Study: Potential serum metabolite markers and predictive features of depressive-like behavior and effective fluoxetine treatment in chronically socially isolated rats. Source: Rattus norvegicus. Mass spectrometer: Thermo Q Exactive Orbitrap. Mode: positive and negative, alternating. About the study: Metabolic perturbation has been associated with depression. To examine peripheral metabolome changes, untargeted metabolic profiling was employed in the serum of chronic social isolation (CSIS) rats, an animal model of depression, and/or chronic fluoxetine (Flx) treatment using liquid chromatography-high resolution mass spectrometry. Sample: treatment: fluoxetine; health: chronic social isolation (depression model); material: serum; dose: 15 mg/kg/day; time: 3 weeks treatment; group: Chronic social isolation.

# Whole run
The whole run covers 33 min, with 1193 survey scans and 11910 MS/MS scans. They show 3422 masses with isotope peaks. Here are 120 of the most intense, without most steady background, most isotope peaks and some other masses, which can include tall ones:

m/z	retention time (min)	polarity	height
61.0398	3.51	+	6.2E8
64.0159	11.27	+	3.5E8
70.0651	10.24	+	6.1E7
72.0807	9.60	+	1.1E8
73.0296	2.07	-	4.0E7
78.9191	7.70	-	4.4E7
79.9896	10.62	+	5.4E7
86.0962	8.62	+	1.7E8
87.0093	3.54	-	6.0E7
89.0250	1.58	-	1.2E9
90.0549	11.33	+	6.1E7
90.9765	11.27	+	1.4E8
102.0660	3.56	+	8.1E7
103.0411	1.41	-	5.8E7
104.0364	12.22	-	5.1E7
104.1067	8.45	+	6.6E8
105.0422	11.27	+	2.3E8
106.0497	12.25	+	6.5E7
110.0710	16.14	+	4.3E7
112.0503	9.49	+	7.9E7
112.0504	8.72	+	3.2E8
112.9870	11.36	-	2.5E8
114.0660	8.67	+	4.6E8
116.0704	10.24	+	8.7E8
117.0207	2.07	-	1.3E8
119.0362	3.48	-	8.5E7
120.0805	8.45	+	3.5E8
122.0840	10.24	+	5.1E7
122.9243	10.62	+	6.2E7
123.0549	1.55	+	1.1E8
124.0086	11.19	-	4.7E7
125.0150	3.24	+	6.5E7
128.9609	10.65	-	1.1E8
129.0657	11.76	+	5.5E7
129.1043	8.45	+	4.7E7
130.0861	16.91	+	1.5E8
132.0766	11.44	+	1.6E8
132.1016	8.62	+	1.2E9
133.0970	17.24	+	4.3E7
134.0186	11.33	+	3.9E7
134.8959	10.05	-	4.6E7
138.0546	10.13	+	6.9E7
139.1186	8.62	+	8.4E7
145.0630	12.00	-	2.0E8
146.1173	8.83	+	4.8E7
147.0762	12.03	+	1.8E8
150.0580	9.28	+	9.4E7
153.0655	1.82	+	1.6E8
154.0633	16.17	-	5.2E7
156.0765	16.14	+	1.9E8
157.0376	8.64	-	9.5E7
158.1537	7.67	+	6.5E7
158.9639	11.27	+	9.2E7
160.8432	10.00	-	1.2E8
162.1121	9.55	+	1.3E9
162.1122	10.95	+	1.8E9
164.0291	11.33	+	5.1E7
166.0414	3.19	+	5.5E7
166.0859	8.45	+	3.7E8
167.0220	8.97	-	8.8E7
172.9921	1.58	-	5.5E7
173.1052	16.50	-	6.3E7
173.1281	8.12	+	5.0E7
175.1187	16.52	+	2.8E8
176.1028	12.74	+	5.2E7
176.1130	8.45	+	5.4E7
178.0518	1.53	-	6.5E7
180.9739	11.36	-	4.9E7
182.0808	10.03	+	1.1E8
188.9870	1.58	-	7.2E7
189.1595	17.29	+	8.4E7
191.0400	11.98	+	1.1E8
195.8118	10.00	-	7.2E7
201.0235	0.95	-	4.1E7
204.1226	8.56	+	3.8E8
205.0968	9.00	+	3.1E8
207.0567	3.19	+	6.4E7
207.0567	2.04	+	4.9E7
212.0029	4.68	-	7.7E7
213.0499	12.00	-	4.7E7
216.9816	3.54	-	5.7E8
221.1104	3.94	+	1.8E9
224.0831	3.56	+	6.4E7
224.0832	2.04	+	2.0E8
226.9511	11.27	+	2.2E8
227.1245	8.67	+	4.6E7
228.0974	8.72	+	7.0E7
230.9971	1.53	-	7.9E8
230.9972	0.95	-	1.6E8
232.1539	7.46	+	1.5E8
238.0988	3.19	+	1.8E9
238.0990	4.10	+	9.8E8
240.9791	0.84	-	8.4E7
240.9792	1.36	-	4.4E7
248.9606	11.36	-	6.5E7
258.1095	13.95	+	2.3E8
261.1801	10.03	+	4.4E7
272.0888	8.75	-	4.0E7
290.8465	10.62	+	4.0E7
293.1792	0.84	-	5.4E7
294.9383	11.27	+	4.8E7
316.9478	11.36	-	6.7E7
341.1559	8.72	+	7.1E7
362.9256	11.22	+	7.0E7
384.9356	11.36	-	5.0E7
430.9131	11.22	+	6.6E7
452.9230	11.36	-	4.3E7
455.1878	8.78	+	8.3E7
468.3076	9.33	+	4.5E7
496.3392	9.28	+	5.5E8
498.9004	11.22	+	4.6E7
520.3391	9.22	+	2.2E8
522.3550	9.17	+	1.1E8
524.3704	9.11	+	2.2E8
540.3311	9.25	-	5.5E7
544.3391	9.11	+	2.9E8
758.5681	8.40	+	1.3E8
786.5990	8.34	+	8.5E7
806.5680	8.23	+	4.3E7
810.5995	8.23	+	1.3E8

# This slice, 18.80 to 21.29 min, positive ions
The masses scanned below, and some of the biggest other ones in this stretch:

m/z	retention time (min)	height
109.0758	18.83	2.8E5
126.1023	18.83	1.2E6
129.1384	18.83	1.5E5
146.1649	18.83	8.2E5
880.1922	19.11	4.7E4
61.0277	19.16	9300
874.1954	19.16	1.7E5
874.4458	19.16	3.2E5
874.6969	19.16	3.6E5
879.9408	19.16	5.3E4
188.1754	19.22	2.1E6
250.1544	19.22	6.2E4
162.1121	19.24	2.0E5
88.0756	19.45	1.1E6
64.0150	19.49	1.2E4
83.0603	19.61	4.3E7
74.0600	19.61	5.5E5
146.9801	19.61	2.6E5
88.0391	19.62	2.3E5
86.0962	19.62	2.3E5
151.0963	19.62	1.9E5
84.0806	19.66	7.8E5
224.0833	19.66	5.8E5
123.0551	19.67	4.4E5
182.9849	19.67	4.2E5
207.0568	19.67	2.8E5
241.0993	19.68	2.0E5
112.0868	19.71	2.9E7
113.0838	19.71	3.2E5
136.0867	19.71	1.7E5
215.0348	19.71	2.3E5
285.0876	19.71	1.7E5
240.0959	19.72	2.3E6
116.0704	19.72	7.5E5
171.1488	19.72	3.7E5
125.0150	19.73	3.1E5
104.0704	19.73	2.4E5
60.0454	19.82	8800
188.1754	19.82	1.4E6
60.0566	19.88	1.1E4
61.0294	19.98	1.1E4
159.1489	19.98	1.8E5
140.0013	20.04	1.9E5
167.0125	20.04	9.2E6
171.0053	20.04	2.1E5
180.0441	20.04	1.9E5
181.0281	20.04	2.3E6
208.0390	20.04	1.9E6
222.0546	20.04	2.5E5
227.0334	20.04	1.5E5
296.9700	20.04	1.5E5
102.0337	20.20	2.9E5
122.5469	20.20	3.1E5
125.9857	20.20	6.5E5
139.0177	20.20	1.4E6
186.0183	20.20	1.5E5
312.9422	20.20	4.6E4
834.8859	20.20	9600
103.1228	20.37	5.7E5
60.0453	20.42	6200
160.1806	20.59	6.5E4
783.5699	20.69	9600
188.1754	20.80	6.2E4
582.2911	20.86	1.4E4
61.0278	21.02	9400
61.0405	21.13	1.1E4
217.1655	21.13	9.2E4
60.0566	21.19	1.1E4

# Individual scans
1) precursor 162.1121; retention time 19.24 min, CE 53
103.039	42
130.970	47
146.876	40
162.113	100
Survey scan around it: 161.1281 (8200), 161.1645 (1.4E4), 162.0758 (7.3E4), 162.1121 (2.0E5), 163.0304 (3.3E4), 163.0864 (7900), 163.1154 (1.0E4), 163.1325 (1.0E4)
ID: Ion formula probably C7H16NO3+.

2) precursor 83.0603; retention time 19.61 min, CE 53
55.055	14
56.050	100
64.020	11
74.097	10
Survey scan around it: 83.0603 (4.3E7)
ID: Likely formula C4H6N2 ([M+H]+, ion C4H7N2+).
Peak assignments: m/z 56.050 C3H6N+ loss of HCN
Structure candidates for C4H6N2 [M+H]+, most likely first: Fomepizole, Cc1cn[nH]c1 21%; 4-methylimidazole, Cc1cnc[nH]1 7%; something else 72%

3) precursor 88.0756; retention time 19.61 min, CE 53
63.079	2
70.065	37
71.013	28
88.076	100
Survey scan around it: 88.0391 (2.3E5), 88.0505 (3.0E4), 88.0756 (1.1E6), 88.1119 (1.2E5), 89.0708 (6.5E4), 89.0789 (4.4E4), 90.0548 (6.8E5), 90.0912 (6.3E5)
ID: Likely formula C4H9NO ([M+H]+, ion C4H10NO+).
Peak assignments: m/z 88.076 precursor; m/z 70.065 C4H8N+ loss of H2O
Structure candidates for C4H9NO [M+H]+, most likely first: 2-(1-Aziridinyl)ethanol, OCCN1CC1 26%; 2-aminobut-3-en-2-ol, C=CC(C)(N)O 6%; 3-aminobut-3-en-2-ol, C=C(N)C(C)O 5%; something else 63%

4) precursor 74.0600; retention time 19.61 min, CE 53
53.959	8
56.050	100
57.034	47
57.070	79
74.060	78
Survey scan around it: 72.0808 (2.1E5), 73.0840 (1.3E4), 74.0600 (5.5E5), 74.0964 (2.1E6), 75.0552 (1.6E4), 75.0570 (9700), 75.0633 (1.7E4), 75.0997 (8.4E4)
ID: Likely formula C3H7NO ([M+H]+, ion C3H8NO+). The spectrum may be mixed.
Peak assignments: m/z 74.060 precursor; m/z 57.034 C3H5O+ loss of NH3; m/z 56.050 C3H6N+ loss of H2O
Structure candidates for C3H7NO [M+H]+, most likely first: Aminoacetone, CC(=O)CN 51%; something else 49%

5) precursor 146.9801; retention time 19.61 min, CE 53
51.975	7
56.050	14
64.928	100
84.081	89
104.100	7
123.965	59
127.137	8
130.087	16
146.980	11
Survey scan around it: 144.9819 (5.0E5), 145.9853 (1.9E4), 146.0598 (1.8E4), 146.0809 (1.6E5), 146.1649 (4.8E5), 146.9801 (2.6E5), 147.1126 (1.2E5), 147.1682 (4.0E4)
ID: Reads as inorganic or metal-containing ion.

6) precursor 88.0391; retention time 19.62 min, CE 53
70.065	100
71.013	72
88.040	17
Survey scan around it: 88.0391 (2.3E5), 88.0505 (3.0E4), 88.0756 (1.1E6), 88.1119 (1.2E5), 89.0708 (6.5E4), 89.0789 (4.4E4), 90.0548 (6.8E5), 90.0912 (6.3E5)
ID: Composition C3H6NO2+; not identified further. The spectrum may be mixed.

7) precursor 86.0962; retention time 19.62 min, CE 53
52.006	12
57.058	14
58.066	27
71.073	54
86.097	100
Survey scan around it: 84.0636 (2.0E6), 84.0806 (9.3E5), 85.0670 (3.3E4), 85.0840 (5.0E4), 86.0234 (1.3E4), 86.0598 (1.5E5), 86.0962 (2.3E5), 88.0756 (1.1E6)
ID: Composition C5H12N+; not identified further.
Peak assignments: m/z 86.097 precursor; m/z 58.066 C3H8N+ loss of C2H4

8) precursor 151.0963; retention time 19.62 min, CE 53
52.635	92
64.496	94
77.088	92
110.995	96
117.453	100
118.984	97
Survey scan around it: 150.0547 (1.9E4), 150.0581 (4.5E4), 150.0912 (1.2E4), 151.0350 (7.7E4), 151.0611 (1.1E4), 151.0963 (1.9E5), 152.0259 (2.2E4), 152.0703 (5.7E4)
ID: Likely formula C6H14O4 ([M+H]+, ion C6H15O4+). Much of the strong signal is not assigned to this ion.

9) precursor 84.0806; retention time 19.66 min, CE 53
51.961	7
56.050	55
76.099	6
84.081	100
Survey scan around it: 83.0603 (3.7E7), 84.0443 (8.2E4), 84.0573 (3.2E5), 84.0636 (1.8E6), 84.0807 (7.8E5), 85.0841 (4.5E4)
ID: Composition C5H10N+; not identified further. Possibly formed in the source.
Peak assignments: m/z 84.081 precursor; m/z 56.050 C3H6N+ loss of C2H4

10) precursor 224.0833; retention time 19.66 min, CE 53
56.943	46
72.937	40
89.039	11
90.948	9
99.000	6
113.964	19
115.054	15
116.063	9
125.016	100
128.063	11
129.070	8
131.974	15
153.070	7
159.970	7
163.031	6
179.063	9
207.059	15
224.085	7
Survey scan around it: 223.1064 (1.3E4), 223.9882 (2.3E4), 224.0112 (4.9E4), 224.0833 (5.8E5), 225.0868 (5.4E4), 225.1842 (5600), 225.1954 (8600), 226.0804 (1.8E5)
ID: Composition C12H15ClNO+; not identified further.
Peak assignments: m/z 224.085 precursor; m/z 207.059 C12H12ClO+ loss of NH3; m/z 179.063 C11H12Cl+ loss of CH3NO; m/z 163.031 C10H8Cl+ loss of C2H7NO; m/z 129.070 C10H9+ loss of C2H6ClNO; m/z 128.063 C10H8+•; m/z 125.016 C7H6Cl+ loss of C5H9NO; m/z 115.054 C9H7+; m/z 99.000 C5H4Cl+; m/z 89.039 C7H5+

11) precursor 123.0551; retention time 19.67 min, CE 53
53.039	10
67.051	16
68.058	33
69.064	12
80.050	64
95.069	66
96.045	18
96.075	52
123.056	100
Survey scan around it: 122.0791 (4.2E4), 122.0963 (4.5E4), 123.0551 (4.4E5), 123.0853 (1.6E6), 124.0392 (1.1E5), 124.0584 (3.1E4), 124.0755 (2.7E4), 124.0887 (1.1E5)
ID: Composition C6H7N2O+; not identified further. The spectrum may be mixed.

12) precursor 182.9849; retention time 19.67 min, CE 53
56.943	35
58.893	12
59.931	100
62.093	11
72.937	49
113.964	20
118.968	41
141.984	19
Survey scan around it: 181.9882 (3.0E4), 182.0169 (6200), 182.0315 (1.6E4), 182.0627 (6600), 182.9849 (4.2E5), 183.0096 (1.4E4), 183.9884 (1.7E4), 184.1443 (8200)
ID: Reads as inorganic or metal-containing ion.

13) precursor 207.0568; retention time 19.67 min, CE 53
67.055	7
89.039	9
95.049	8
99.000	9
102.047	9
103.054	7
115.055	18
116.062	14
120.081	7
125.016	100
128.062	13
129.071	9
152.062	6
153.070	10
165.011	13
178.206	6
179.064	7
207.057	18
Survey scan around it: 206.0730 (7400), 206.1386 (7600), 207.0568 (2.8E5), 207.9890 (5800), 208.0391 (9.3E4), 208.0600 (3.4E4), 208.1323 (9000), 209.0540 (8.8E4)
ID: Composition C12H12ClO+; not identified further.
Peak assignments: m/z 207.057 precursor; m/z 165.011 C9H6ClO+ loss of C3H6; m/z 153.070 C12H9+; m/z 129.071 C10H9+ loss of C2H3ClO; m/z 128.062 C10H8+•; m/z 125.016 C7H6Cl+ loss of C5H6O; m/z 116.062 C9H8+•; m/z 115.055 C9H7+ loss of C3H5ClO; m/z 103.054 C8H7+; m/z 99.000 C5H4Cl+; m/z 95.049 C6H7O+; m/z 89.039 C7H5+; m/z 67.055 C5H7+

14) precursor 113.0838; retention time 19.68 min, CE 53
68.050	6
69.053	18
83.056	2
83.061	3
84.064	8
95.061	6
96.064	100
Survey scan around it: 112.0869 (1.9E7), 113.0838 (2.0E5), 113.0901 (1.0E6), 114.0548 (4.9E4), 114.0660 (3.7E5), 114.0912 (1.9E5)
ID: No confident formula. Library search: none. The spectrum may be mixed.

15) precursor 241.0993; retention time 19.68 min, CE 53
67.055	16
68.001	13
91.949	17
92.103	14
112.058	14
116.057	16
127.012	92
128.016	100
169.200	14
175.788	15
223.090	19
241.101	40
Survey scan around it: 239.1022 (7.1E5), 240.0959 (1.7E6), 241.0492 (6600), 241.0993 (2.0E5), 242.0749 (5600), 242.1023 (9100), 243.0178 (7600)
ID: Neutral losses: H2O to 223.090, C5H7NO3 to 112.058. No confident formula. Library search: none.

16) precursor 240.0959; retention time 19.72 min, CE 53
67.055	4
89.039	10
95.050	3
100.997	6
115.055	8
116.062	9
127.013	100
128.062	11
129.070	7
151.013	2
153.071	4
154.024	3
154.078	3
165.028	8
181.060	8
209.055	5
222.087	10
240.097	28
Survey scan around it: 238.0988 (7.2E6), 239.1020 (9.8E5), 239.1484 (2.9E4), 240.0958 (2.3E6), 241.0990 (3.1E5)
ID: Composition C13H17ClNO+; not identified further. The selected precursor is its M+2 isotope peak.

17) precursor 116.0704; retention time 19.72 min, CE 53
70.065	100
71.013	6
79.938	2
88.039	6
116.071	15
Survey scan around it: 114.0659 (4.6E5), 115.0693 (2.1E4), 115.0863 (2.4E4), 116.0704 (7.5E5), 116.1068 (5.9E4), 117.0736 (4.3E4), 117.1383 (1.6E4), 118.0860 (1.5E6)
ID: Tentatively Proline, O=C(O)C1CCCN1 (C5H9NO2, [M+H]+). Likely class: Carboxylic acids and derivatives.
Peak assignments: m/z 116.071 precursor; m/z 88.039 C3H6NO2+ loss of C2H4; m/z 71.013 C3H3O2+ loss of C2H7N; m/z 70.065 C4H8N+ loss of CH2O2
Structure candidates for C5H9NO2 [M+H]+, most likely first: Proline, O=C(O)C1CCCN1 59%; something else 41%

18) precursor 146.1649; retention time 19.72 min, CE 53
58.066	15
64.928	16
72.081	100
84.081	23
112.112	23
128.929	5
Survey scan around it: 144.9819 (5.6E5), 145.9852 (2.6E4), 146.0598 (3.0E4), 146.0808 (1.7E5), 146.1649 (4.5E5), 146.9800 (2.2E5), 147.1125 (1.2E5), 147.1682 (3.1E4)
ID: Likely spermidine, NCCCCNCCCN (C7H19N3, [M+H]+).
Peak assignments: m/z 72.081 C4H10N+ loss of C3H10N2; m/z 58.066 C3H8N+ loss of C4H12N2
Structure candidates for C7H19N3 [M+H]+, most likely first: spermidine, NCCCCNCCCN 82%; something else 18%

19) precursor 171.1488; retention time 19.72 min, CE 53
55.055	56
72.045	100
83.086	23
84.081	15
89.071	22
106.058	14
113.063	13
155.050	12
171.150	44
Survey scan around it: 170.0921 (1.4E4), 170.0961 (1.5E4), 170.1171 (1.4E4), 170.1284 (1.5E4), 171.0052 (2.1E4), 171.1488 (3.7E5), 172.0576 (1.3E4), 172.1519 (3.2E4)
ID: Tentatively 3-Cyclohexyl-1,1-dimethylurea, CN(C)C(=O)NC1CCCCC1 (C9H18N2O, [M+H]+).
Peak assignments: m/z 171.150 precursor; m/z 89.071 C3H9N2O+ loss of C6H10; m/z 84.081 C5H10N+ loss of C4H9NO; m/z 83.086 C6H11+ loss of C3H8N2O; m/z 72.045 C3H6NO+ loss of C6H13N; m/z 55.055 C4H7+
Structure candidates for C9H18N2O [M+H]+, most likely first: 3-Cyclohexyl-1,1-dimethylurea, CN(C)C(=O)NC1CCCCC1 51%; something else 49%

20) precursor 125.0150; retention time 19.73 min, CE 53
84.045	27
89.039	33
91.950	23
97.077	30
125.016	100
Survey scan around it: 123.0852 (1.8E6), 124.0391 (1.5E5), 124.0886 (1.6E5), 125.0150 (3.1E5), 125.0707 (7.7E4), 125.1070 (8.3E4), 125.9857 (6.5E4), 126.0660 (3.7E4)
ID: Composition C7H6Cl+; not identified further. A better scan would help confirm this.

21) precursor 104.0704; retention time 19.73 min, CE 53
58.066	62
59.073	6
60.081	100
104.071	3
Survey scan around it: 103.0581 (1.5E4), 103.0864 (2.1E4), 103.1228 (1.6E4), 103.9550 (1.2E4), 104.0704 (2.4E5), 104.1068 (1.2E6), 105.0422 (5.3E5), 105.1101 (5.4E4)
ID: Likely formula C4H9NO2 ([M+H]+, ion C4H10NO2+). The spectrum may be mixed.
Peak assignments: m/z 104.071 precursor; m/z 60.081 C3H10N+ loss of CO2; m/z 58.066 C3H8N+ loss of CH2O2

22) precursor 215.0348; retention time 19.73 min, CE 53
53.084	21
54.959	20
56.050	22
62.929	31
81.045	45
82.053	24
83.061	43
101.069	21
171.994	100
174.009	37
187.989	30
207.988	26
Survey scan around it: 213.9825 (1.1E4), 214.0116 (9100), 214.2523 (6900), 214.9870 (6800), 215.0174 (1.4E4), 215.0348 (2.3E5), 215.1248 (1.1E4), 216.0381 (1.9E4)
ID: No confident formula. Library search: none.

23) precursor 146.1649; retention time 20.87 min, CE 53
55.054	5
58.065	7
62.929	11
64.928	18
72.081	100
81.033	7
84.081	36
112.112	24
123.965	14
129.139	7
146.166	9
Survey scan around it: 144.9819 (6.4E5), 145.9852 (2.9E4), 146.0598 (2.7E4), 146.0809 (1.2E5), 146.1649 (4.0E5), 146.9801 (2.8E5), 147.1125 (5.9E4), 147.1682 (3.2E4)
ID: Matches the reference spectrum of spermidine. Formula C7H19N3, ion [M+H]+, structure NCCCNCCCCN. No standard was run, so an isomer is possible.
Peak assignments: m/z 146.166 precursor; m/z 72.081 C4H10N+ loss of C3H10N2; m/z 58.065 C3H8N+ loss of C4H12N2

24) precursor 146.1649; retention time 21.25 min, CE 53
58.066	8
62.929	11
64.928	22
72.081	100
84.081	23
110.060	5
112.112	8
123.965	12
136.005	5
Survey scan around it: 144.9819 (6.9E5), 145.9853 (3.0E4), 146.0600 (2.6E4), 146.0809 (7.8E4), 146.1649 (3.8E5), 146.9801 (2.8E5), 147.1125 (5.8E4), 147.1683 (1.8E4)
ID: spermidine, C7H19N3, [M+H]+, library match (level 2). SMILES NCCCCNCCCN.
Peak assignments: m/z 72.081 C4H10N+ loss of C3H10N2; m/z 58.066 C3H8N+ loss of C4H12N2

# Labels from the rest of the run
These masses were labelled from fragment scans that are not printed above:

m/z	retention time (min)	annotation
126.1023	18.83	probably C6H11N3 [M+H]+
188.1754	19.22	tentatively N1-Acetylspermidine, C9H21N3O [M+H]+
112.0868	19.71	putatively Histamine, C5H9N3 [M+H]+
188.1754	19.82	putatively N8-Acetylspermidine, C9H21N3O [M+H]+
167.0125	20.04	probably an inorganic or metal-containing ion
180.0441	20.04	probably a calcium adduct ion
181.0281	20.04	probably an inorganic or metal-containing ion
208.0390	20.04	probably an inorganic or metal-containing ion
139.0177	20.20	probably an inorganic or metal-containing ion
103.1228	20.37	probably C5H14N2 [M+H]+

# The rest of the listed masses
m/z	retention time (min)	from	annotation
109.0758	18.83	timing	probably [M+H-NH3]+ of the molecule that gives 126.1023 (C6H11N3)
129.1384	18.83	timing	probably [M+H-NH3]+ of the molecule that gives 146.1649 (likely spermidine)
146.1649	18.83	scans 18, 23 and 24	likely spermidine, C7H19N3 [M+H]+
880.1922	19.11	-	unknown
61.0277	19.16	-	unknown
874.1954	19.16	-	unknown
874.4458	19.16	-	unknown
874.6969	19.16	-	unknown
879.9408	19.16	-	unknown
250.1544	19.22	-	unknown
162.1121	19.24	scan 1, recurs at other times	tentatively C7H16NO3+ (perhaps background, or a peak's tail)
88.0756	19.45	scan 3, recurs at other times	probably C4H9NO [M+H]+ (perhaps background, or a peak's tail)
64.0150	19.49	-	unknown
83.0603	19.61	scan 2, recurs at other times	probably C4H6N2 [M+H]+ (perhaps background, or a peak's tail)
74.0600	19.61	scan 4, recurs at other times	probably C3H7NO [M+H]+ (the spectrum may be mixed) (perhaps background, or a peak's tail)
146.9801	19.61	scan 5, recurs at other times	probably an inorganic or metal-containing ion (perhaps background, or a peak's tail)
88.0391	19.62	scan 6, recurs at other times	probably C3H6NO2+ (the spectrum may be mixed) (perhaps background, or a peak's tail)
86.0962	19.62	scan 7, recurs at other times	C5H12N+ (perhaps background, or a peak's tail)
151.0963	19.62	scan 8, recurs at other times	probably C6H14O4 [M+H]+ (the spectrum may be mixed) (perhaps background, or a peak's tail)
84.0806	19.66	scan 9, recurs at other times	C5H10N+ (perhaps background, or a peak's tail)
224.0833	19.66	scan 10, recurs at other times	C12H15ClNO+ (perhaps background, or a peak's tail)
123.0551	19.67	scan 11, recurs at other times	probably C6H7N2O+ (the spectrum may be mixed) (perhaps background, or a peak's tail)
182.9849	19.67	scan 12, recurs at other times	probably an inorganic or metal-containing ion (perhaps background, or a peak's tail)
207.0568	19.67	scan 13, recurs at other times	C12H12ClO+ (perhaps background, or a peak's tail)
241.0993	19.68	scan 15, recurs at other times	unknown (perhaps background, or a peak's tail)
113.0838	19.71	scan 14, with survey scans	probably an isotope peak of 112.0868
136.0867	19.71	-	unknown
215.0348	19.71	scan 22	unknown
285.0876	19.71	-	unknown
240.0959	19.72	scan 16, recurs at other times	perhaps an isotope peak of C13H17ClNO+ (perhaps background, or a peak's tail)
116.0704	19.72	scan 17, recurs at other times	tentatively Proline, C5H9NO2 [M+H]+ (perhaps background, or a peak's tail)
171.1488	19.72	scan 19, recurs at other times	tentatively 3-Cyclohexyl-1,1-dimethylurea, C9H18N2O [M+H]+ (perhaps background, or a peak's tail)
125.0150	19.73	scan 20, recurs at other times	probably C7H6Cl+ (perhaps background, or a peak's tail)
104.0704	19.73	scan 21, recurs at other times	probably C4H9NO2 [M+H]+ (the spectrum may be mixed) (perhaps background, or a peak's tail)
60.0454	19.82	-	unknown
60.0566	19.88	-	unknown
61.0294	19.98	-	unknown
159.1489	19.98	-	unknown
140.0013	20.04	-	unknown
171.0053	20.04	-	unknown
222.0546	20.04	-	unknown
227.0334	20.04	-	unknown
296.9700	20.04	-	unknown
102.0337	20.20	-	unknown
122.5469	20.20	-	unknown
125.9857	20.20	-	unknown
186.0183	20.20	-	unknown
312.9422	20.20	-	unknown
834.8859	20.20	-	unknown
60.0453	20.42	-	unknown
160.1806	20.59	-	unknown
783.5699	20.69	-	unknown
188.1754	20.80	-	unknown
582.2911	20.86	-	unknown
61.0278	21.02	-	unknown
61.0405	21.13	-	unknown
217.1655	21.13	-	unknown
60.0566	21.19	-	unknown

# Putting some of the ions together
- At 18.83 min, 2 masses probably come from one molecule, likely spermidine (C7H19N3): 146.1649 [M+H]+ and 129.1384 [M+H-NH3]+.
- At 18.83 min, 2 masses probably come from one molecule, C6H11N3: 126.1023 [M+H]+ and 109.0758 [M+H-NH3]+.